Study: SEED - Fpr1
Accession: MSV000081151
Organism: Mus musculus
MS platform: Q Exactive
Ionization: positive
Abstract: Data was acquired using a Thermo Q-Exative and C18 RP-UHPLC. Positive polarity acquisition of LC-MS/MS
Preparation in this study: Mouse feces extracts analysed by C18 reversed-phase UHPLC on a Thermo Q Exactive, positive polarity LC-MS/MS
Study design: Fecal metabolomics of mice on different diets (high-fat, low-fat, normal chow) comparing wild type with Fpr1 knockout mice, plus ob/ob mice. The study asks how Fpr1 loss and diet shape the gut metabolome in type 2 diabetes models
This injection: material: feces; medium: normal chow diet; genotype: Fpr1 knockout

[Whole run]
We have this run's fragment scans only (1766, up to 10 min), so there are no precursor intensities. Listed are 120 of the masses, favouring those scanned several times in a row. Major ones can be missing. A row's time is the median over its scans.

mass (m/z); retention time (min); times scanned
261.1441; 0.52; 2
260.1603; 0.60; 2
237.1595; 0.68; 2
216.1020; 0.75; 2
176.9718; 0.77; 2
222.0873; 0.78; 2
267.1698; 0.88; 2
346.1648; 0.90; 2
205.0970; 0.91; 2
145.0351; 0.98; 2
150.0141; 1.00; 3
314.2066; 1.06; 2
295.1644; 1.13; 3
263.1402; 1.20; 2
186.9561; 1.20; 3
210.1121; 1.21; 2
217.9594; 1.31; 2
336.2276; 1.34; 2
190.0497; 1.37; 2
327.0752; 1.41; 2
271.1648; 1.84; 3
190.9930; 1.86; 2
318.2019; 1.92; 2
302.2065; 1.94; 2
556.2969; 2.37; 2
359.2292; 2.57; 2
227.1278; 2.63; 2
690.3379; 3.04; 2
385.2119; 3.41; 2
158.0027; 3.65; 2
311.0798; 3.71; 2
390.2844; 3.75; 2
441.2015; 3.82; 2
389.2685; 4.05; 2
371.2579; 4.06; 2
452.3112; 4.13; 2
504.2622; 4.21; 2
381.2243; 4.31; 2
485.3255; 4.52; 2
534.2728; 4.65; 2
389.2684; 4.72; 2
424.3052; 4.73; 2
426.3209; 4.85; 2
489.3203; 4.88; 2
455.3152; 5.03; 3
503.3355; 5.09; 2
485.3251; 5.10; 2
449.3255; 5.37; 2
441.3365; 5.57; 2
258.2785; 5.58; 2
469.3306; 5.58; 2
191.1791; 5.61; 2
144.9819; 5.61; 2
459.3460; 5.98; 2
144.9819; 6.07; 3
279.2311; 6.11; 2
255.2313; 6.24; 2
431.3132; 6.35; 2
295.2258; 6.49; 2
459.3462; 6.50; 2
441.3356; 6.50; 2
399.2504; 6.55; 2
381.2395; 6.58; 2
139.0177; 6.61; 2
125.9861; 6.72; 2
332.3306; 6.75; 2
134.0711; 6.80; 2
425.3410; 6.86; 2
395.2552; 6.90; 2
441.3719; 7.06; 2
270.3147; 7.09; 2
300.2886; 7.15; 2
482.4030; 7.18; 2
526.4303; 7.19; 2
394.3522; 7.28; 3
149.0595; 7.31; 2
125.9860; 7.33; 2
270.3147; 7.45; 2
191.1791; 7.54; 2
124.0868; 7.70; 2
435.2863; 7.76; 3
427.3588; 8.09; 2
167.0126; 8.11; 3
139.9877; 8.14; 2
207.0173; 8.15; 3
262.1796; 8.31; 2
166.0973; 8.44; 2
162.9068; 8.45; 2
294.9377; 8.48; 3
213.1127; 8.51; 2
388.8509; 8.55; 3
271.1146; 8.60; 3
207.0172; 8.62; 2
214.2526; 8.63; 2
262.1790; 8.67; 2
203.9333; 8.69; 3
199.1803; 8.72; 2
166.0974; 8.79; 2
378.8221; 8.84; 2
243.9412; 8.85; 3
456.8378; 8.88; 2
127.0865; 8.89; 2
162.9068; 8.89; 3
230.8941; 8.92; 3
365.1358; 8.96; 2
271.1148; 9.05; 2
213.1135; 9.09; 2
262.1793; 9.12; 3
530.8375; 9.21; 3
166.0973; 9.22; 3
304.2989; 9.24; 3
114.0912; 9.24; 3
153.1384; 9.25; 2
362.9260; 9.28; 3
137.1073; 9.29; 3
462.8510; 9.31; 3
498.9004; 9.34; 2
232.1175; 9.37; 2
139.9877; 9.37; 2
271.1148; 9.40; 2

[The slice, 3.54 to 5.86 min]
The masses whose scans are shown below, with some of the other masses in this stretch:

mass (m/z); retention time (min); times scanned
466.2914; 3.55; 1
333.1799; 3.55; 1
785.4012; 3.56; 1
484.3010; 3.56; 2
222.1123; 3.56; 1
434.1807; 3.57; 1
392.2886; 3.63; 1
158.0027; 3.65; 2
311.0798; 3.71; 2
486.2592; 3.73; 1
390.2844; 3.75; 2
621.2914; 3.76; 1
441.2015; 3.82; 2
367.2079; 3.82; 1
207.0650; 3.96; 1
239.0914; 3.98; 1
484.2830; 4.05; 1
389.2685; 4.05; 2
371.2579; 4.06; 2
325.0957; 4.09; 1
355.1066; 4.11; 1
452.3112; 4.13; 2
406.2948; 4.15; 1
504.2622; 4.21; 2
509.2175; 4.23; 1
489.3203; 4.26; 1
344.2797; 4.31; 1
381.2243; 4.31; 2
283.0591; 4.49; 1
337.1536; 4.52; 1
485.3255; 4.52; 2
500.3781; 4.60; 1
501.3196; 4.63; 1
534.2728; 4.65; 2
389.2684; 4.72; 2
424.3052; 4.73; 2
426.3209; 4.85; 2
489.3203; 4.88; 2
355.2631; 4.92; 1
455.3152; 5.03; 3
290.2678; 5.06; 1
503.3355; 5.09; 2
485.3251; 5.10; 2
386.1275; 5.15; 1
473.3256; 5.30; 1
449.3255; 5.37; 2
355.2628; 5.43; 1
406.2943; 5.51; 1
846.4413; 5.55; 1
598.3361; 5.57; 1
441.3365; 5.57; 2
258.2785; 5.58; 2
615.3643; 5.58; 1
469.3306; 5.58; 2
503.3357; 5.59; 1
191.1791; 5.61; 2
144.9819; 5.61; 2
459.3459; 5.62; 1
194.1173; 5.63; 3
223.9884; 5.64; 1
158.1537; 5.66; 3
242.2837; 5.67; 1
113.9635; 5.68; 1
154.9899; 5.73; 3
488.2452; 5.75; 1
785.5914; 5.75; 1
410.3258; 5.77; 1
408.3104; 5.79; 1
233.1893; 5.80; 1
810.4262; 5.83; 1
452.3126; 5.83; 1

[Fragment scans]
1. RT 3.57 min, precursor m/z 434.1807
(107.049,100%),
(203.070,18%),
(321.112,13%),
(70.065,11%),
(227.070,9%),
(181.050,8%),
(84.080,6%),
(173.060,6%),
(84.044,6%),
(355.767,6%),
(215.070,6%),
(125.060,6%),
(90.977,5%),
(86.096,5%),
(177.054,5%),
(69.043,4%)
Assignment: Likely formula C22H24O8 ([M+NH4]+, ion C22H28NO8+). A better scan would help confirm this.
Assigned peaks: 107.049 C7H7O+; 125.060 C7H9O2+; 173.060 C11H9O2+; 177.054 C10H9O3+; 181.050 C9H9O4+; 203.070 C12H11O3+; 215.070 C13H11O3+; 227.070 C14H11O3+; 321.112 C20H17O4+

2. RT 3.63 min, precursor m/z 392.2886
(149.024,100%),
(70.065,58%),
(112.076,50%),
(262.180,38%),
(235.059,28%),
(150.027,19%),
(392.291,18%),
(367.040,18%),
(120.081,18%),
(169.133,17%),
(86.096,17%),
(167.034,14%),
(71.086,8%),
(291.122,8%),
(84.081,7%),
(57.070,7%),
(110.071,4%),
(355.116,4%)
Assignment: Low-mass fragments fit 169.133 C9H17N2O+, 120.081 C8H10N+, 112.076 C6H10NO+, 86.096 C5H12N+, 84.081 C5H10N+, 71.086 C5H11+, 70.065 C4H8N+, 57.070 C4H9+. Possible markers: 120.081 (phenylalanine immonium), 86.096 (leucine or isoleucine immonium), 70.065 (proline immonium).

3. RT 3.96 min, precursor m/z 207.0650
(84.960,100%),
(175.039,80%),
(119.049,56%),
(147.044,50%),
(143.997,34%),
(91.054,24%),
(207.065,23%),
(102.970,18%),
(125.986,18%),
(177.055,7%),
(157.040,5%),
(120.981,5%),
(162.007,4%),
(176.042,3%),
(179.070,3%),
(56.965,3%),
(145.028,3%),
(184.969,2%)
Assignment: Composition C11H11O4+; not identified further. Likely class: Cinnamic acids and derivatives. Possibly formed in the source.
Assigned peaks: 91.054 C7H7+; 119.049 C8H7O+; 147.044 C9H7O2+; 175.039 C10H7O3+; 177.055 C10H9O3+; 207.065 C11H11O4+ (precursor)

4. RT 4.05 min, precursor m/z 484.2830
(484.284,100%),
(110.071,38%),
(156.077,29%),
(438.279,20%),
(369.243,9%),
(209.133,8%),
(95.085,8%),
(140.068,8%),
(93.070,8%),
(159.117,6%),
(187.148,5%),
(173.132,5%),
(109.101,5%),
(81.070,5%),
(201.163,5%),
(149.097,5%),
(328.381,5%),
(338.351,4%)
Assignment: Neutral losses: CH2O2 to 438.279. Low-mass fragments fit 173.132 C13H17+, 159.117 C12H15+, 109.101 C8H13+, 95.085 C7H11+, 93.070 C7H9+, 81.070 C6H9+.

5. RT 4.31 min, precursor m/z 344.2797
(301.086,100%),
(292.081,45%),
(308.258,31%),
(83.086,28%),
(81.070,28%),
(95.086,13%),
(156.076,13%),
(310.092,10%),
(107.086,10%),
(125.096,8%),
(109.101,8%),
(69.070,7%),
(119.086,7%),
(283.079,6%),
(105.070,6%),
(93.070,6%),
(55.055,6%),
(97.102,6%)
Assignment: Best ion formula, uncertain: C19H38NO4+. Some main peaks are unassigned, so the spectrum may be mixed.

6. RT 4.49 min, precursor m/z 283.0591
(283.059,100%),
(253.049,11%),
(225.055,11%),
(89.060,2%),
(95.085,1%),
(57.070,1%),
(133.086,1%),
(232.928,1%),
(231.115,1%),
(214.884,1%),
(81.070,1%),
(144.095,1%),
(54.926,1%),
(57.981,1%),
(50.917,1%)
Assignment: Likely Pseudobaptigenin, O=c1c(-c2ccc3c(c2)OCO3)coc2cc(O)ccc12 or a close isomer (C16H10O5, [M+H]+). Likely class: Isoflavonoids.
Candidates for C16H10O5 [M+H]+, with the chance of each: Pseudobaptigenin, O=c1c(-c2ccc3c(c2)OCO3)coc2cc(O)ccc12 0.37; 2-(1,3-benzodioxol-5-yl)-3-hydroxychromen-4-one, O=c1c(O)c(-c2ccc3c(c2)OCO3)oc2ccccc12 0.05; other 0.58
Assigned peaks: 225.055 C14H9O3+; 253.049 C15H9O4+; 283.059 C16H11O5+ (precursor)

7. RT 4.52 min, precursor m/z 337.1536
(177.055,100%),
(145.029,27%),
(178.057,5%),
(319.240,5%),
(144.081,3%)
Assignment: [M+H]+ of C20H20N2O3; best candidate, uncertain: COc1cc(C=CC(=O)NCCc2c[nH]c3ccccc23)ccc1O.
Candidates for C20H20N2O3 [M+H]+, with the chance of each: COc1cc(C=CC(=O)NCCc2c[nH]c3ccccc23)ccc1O 0.56; other 0.44
Assigned peaks: 145.029 C9H5O2+; 177.055 C10H9O3+

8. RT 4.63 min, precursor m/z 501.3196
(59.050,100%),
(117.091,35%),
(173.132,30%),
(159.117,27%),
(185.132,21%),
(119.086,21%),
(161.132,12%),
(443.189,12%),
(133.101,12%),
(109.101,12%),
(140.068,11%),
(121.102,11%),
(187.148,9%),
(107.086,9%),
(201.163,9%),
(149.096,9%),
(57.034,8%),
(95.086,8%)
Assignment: Likely formula C30H44O6 ([M+H]+, ion C30H45O6+).
Assigned peaks: 57.034 C3H5O+; 59.050 C3H7O+; 95.086 C7H11+; 107.086 C8H11+; 109.101 C8H13+; 117.091 C6H13O2+; 119.086 C9H11+; 121.102 C9H13+; 133.101 C10H13+; 149.096 C10H13O+; 159.117 C12H15+; 161.132 C12H17+; 173.132 C13H17+; 185.132 C14H17+; 187.148 C14H19+; 201.163 C15H21+

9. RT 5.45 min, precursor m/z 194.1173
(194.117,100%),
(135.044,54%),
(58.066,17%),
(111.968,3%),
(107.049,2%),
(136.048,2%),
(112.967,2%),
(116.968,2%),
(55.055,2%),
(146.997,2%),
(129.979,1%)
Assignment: [M]+ of C11H16NO2; best candidate, uncertain: (4-carboxyphenyl)methyl-trimethylazanium, C[N+](C)(C)Cc1ccc(C(=O)O)cc1.
Candidates for C11H16NO2 [M]+, with the chance of each: (4-carboxyphenyl)methyl-trimethylazanium, C[N+](C)(C)Cc1ccc(C(=O)O)cc1 0.58; (3-carboxyphenyl)methyl-trimethylazanium, C[N+](C)(C)Cc1cccc(C(=O)O)c1 0.06; other 0.36
Assigned peaks: 58.066 C3H8N+; 107.049 C7H7O+; 135.044 C8H7O2+; 194.117 C11H16NO2+ (precursor)

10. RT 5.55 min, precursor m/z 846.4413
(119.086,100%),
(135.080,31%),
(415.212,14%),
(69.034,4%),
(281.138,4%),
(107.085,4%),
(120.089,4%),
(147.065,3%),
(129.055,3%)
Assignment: Low-mass fragments fit 135.080 C9H11O+, 119.086 C9H11+.

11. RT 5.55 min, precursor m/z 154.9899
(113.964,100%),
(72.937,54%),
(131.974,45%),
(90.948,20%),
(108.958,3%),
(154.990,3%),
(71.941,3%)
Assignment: Reads as inorganic or metal-containing ion.

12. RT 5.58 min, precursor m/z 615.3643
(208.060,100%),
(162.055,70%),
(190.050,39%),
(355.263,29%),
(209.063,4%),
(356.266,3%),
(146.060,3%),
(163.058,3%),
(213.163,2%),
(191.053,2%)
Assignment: Best ion formula, uncertain: C34H51N2O8+. Likely class: Steroids and steroid derivatives.
Assigned peaks: 162.055 C9H8NO2+; 190.050 C10H8NO3+; 208.060 C10H10NO4+; 355.263 C24H35O2+

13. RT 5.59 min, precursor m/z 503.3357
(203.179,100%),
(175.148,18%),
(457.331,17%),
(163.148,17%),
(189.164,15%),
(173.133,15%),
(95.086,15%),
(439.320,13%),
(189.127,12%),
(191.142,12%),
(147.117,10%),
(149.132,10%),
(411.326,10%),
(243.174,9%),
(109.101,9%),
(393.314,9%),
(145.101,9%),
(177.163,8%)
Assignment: Likely Medicagenic acid, CC1(C)CCC2(C(=O)O)CCC3(C)C(=CCC4C5(C)CC(O)C(O)C(C)(C(=O)O)C5CCC43C)C2C1 or a close isomer (C30H46O6, [M+H]+). Likely class: Prenol lipids.
Candidates for C30H46O6 [M+H]+, with the chance of each: Medicagenic acid, CC1(C)CCC2(C(=O)O)CCC3(C)C(=CCC4C5(C)CC(O)C(O)C(C)(C(=O)O)C5CCC43C)C2C1 0.48; other 0.52
Assigned peaks: 95.086 C7H11+; 109.101 C8H13+; 145.101 C11H13+; 147.117 C11H15+; 149.132 C11H17+; 163.148 C12H19+; 173.133 C13H17+; 175.148 C13H19+; 177.163 C13H21+; 189.127 C13H17O+; 189.164 C14H21+; 191.142 C13H19O+; 203.179 C15H23+; 243.174 C17H23O+; 393.314 C28H41O+; 411.326 C28H43O2+; 439.320 C29H43O3+; 457.331 C29H45O4+

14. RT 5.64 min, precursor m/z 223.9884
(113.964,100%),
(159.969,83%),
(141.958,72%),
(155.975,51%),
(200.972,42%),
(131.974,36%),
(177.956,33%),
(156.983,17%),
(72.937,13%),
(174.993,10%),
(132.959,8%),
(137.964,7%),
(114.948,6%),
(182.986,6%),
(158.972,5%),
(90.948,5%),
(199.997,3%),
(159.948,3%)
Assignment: Reads as inorganic or metal-containing ion.

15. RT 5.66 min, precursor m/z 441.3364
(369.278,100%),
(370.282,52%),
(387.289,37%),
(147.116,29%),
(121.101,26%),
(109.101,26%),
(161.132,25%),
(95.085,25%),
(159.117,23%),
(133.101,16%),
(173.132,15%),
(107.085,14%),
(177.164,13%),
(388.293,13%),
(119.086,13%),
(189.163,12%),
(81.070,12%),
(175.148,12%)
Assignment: Composition C29H45O3+; not identified further. A better scan would help confirm this.
Assigned peaks: 81.070 C6H9+; 95.085 C7H11+; 107.085 C8H11+; 109.101 C8H13+; 119.086 C9H11+; 121.101 C9H13+; 133.101 C10H13+; 147.116 C11H15+; 159.117 C12H15+; 161.132 C12H17+; 173.132 C13H17+; 175.148 C13H19+; 177.164 C13H21+; 189.163 C14H21+; 369.278 C25H37O2+; 387.289 C25H39O3+

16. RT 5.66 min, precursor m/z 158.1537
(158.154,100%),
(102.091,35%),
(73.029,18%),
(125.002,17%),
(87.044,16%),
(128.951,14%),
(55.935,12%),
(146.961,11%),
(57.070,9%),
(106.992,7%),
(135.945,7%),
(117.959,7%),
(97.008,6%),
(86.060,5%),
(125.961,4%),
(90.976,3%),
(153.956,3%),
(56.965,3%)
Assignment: Likely formula C9H19NO ([M+H]+, ion C9H20NO+).

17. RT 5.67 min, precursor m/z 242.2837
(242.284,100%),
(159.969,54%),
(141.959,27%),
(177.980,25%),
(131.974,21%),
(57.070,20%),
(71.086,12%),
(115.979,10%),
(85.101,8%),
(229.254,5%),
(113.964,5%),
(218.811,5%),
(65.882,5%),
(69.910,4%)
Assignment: Composition C16H36N+; not identified further.

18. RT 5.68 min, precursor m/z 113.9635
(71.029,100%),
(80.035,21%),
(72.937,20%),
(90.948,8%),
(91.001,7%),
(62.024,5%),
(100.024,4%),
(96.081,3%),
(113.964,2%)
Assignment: Likely iron adduct ion: FeC2H4NO+. A better scan would help confirm this.

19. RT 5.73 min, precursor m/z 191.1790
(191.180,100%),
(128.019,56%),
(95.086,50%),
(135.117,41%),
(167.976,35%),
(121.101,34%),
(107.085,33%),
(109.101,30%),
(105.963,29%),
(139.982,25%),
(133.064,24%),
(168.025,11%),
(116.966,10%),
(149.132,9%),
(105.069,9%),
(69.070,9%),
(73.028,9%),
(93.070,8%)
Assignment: Best ion formula, uncertain: C14H23+.
Assigned peaks: 69.070 C5H9+; 93.070 C7H9+; 95.086 C7H11+; 105.069 C8H9+; 107.085 C8H11+; 109.101 C8H13+; 121.101 C9H13+; 135.117 C10H15+; 149.132 C11H17+; 191.180 C14H23+ (precursor)

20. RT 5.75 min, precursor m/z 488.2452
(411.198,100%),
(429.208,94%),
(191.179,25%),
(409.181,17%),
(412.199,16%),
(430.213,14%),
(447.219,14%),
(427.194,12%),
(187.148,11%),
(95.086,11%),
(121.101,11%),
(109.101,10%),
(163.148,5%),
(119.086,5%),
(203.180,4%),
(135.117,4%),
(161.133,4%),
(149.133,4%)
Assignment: Low-mass fragments fit 163.148 C12H19+, 121.101 C9H13+, 119.086 C9H11+, 109.101 C8H13+, 95.086 C7H11+.

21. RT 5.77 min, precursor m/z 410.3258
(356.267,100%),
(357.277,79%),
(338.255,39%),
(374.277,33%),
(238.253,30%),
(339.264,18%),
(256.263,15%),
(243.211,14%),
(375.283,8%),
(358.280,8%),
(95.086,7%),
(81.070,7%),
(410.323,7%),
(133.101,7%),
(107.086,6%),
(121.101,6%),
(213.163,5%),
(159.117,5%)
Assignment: Composition C24H44NO4+; not identified further. Some main peaks are unassigned, so the spectrum may be mixed.

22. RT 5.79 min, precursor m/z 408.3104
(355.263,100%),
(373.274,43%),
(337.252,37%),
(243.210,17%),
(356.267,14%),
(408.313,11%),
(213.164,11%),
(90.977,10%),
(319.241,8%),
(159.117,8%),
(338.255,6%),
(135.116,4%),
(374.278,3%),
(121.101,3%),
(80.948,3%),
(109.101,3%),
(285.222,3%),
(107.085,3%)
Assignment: [M+NH4]+ of C24H38O4; a weak lead is 7alpha-hydroxy-3-oxo-5beta-cholan-24-oate, CC(CCC(=O)O)C1CCC2C3C(O)CC4CC(=O)CCC4(C)C3CCC12C or something close to it. Likely class: Steroids and steroid derivatives.
Assigned peaks: 159.117 C12H15+; 213.164 C16H21+; 243.210 C18H27+; 319.241 C24H31+; 337.252 C24H33O+; 355.263 C24H35O2+; 373.274 C24H37O3+; 408.313 C24H42NO4+ (precursor)

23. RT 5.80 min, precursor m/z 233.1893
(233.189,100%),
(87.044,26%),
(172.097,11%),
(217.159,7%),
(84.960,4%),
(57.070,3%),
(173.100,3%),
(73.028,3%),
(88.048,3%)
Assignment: Low-mass fragments fit 57.070 C4H9+.

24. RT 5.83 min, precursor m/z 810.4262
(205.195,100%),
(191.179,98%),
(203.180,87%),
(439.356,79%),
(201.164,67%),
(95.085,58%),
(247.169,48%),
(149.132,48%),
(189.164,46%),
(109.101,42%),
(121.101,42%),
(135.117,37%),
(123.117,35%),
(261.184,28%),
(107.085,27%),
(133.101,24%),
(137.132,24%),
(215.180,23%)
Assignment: Best ion formula, uncertain: C41H64NO15+.
Candidates for C41H60O15 [M+NH4]+, with the chance of each: Betavulgaroside II, CC1(C)CCC2(C(=O)O)CCC3(C)C(=CCC4C5(C)CCC(OC6OC(C(=O)O)C7OC(O)(C(=O)O)C(OCC(=O)O)OC7C6O)C(C)(C)C5CCC43C)C2C1 0.19; CC1(C)CCC2(C(=O)OC3OC(C(=O)O)C(O)C(O)C3O)CCC3(C)C(=CCC4C5(C)CCC(OC6OC(C(=O)O)C(=O)OC6O)C(C)(C)C5CCC43C)C2C1 (in silico) 0.03; other 0.78
Assigned peaks: 95.085 C7H11+; 107.085 C8H11+; 109.101 C8H13+; 121.101 C9H13+; 123.117 C9H15+; 133.101 C10H13+; 135.117 C10H15+; 137.132 C10H17+; 149.132 C11H17+; 189.164 C14H21+; 191.179 C14H23+; 201.164 C15H21+; 203.180 C15H23+; 205.195 C15H25+; 215.180 C16H23+; 247.169 C16H23O2+; 261.184 C17H25O2+; 439.356 C30H47O2+

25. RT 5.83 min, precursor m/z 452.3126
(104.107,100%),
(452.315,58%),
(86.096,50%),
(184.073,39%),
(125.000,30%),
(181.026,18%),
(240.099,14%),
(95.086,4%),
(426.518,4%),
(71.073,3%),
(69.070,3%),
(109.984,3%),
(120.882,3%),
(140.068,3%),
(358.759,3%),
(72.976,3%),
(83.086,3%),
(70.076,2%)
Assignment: Likely formula C22H46NO6P ([M+H]+, ion C22H47NO6P+). Likely class: Glycerophospholipids.
Assigned peaks: 86.096 C5H12N+; 95.086 C7H11+; 104.107 C5H14NO+; 125.000 C2H6O4P+; 181.026 C5H10O5P+; 184.073 C5H15NO4P+; 240.099 C8H19NO5P+; 452.315 C22H47NO6P+ (precursor)

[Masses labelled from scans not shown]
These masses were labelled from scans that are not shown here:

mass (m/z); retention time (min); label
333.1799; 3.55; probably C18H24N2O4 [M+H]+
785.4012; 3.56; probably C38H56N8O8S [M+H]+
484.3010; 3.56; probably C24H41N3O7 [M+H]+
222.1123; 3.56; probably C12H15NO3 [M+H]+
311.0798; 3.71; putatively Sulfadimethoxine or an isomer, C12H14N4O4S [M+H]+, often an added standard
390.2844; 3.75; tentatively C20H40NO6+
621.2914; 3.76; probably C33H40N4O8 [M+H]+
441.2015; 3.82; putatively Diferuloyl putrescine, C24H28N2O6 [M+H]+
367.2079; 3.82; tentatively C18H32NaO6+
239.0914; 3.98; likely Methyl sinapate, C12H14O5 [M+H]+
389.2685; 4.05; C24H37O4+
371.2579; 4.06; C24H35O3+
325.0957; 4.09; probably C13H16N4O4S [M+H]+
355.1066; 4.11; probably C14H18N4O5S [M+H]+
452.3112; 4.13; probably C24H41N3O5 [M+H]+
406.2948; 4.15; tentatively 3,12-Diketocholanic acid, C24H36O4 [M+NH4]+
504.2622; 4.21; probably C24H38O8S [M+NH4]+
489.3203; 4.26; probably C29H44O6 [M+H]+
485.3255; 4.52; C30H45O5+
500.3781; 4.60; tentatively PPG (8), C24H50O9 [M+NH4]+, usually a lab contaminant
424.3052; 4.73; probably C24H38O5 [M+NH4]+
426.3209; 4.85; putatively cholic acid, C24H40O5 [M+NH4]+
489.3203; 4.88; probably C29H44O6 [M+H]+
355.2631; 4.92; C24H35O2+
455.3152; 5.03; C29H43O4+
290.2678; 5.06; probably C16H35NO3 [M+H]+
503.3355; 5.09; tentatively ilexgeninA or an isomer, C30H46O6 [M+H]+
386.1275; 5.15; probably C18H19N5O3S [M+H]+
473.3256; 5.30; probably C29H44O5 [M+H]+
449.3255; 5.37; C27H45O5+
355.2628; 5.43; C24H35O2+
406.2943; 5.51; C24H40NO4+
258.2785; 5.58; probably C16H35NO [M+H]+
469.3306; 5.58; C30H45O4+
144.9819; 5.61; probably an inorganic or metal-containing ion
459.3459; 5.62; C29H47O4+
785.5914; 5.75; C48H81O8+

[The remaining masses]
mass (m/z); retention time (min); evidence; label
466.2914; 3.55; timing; probably [M+H-H2O]+ of the molecule that gives 484.3010 (C24H41N3O7)
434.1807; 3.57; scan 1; probably C22H24O8 [M+NH4]+
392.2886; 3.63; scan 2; unlabelled
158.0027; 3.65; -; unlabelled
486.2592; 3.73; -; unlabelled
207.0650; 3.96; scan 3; C11H11O4+
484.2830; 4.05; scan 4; unlabelled
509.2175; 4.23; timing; probably [M+Na]+ of the molecule that gives 504.2622 (C24H38O8S)
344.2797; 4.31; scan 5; tentatively C19H38NO4+ (the spectrum may be mixed)
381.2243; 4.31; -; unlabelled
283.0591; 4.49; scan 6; likely Pseudobaptigenin or an isomer, C16H10O5 [M+H]+
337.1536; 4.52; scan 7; tentatively COc1cc(C=CC(=O)NCCc2c[nH]c3ccccc23)ccc1O, C20H20N2O3 [M+H]+
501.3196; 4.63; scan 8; probably C30H44O6 [M+H]+
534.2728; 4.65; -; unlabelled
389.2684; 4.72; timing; probably [M+H-H2O]+ of the molecule that gives 424.3052 (C24H38O5)
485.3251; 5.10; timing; probably [M+H-H2O]+ of the molecule that gives 503.3355 (tentatively ilexgeninA or an isomer)
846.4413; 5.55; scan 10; unlabelled
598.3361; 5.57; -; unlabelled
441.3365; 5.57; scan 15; probably C29H45O3+
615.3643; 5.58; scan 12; tentatively C34H51N2O8+
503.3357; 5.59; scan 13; likely Medicagenic acid or an isomer, C30H46O6 [M+H]+
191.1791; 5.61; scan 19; tentatively C14H23+
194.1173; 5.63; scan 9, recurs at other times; tentatively (4-carboxyphenyl)methyl-trimethylazanium, C11H16NO2 [M]+, usually a lab contaminant (perhaps background, or a peak's tail)
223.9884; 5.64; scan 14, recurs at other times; probably an inorganic or metal-containing ion (perhaps background, or a peak's tail)
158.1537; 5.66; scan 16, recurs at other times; probably C9H19NO [M+H]+ (perhaps background, or a peak's tail)
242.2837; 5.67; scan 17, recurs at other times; probably C16H36N+ (perhaps background, or a peak's tail)
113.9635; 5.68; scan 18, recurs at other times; probably an iron adduct ion (perhaps background, or a peak's tail)
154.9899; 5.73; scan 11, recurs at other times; probably an inorganic or metal-containing ion (perhaps background, or a peak's tail)
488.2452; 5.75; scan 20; unlabelled
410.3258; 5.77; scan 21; probably C24H44NO4+ (the spectrum may be mixed)
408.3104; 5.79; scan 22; tentatively 7alpha-hydroxy-3-oxo-5beta-cholan-24-oate or an isomer, C24H38O4 [M+NH4]+
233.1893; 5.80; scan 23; unlabelled
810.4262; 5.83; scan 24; tentatively C41H64NO15+
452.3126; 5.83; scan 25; probably C22H46NO6P [M+H]+

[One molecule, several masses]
- At 3.56 min, 2 masses probably come from one molecule, C24H41N3O7: 484.3010 [M+H]+ and 466.2914 [M+H-H2O]+.
- At 4.21 min, 2 masses probably come from one molecule, C24H38O8S: 504.2622 [M+NH4]+ and 509.2175 [M+Na]+.
- At 4.73 min, 2 masses probably come from one molecule, C24H38O5: 424.3052 [M+NH4]+ and 389.2684 [M+H-H2O]+.
- At 5.09 min, 2 masses probably come from one molecule, tentatively ilexgeninA or an isomer (C30H46O6): 503.3355 [M+H]+ and 485.3251 [M+H-H2O]+.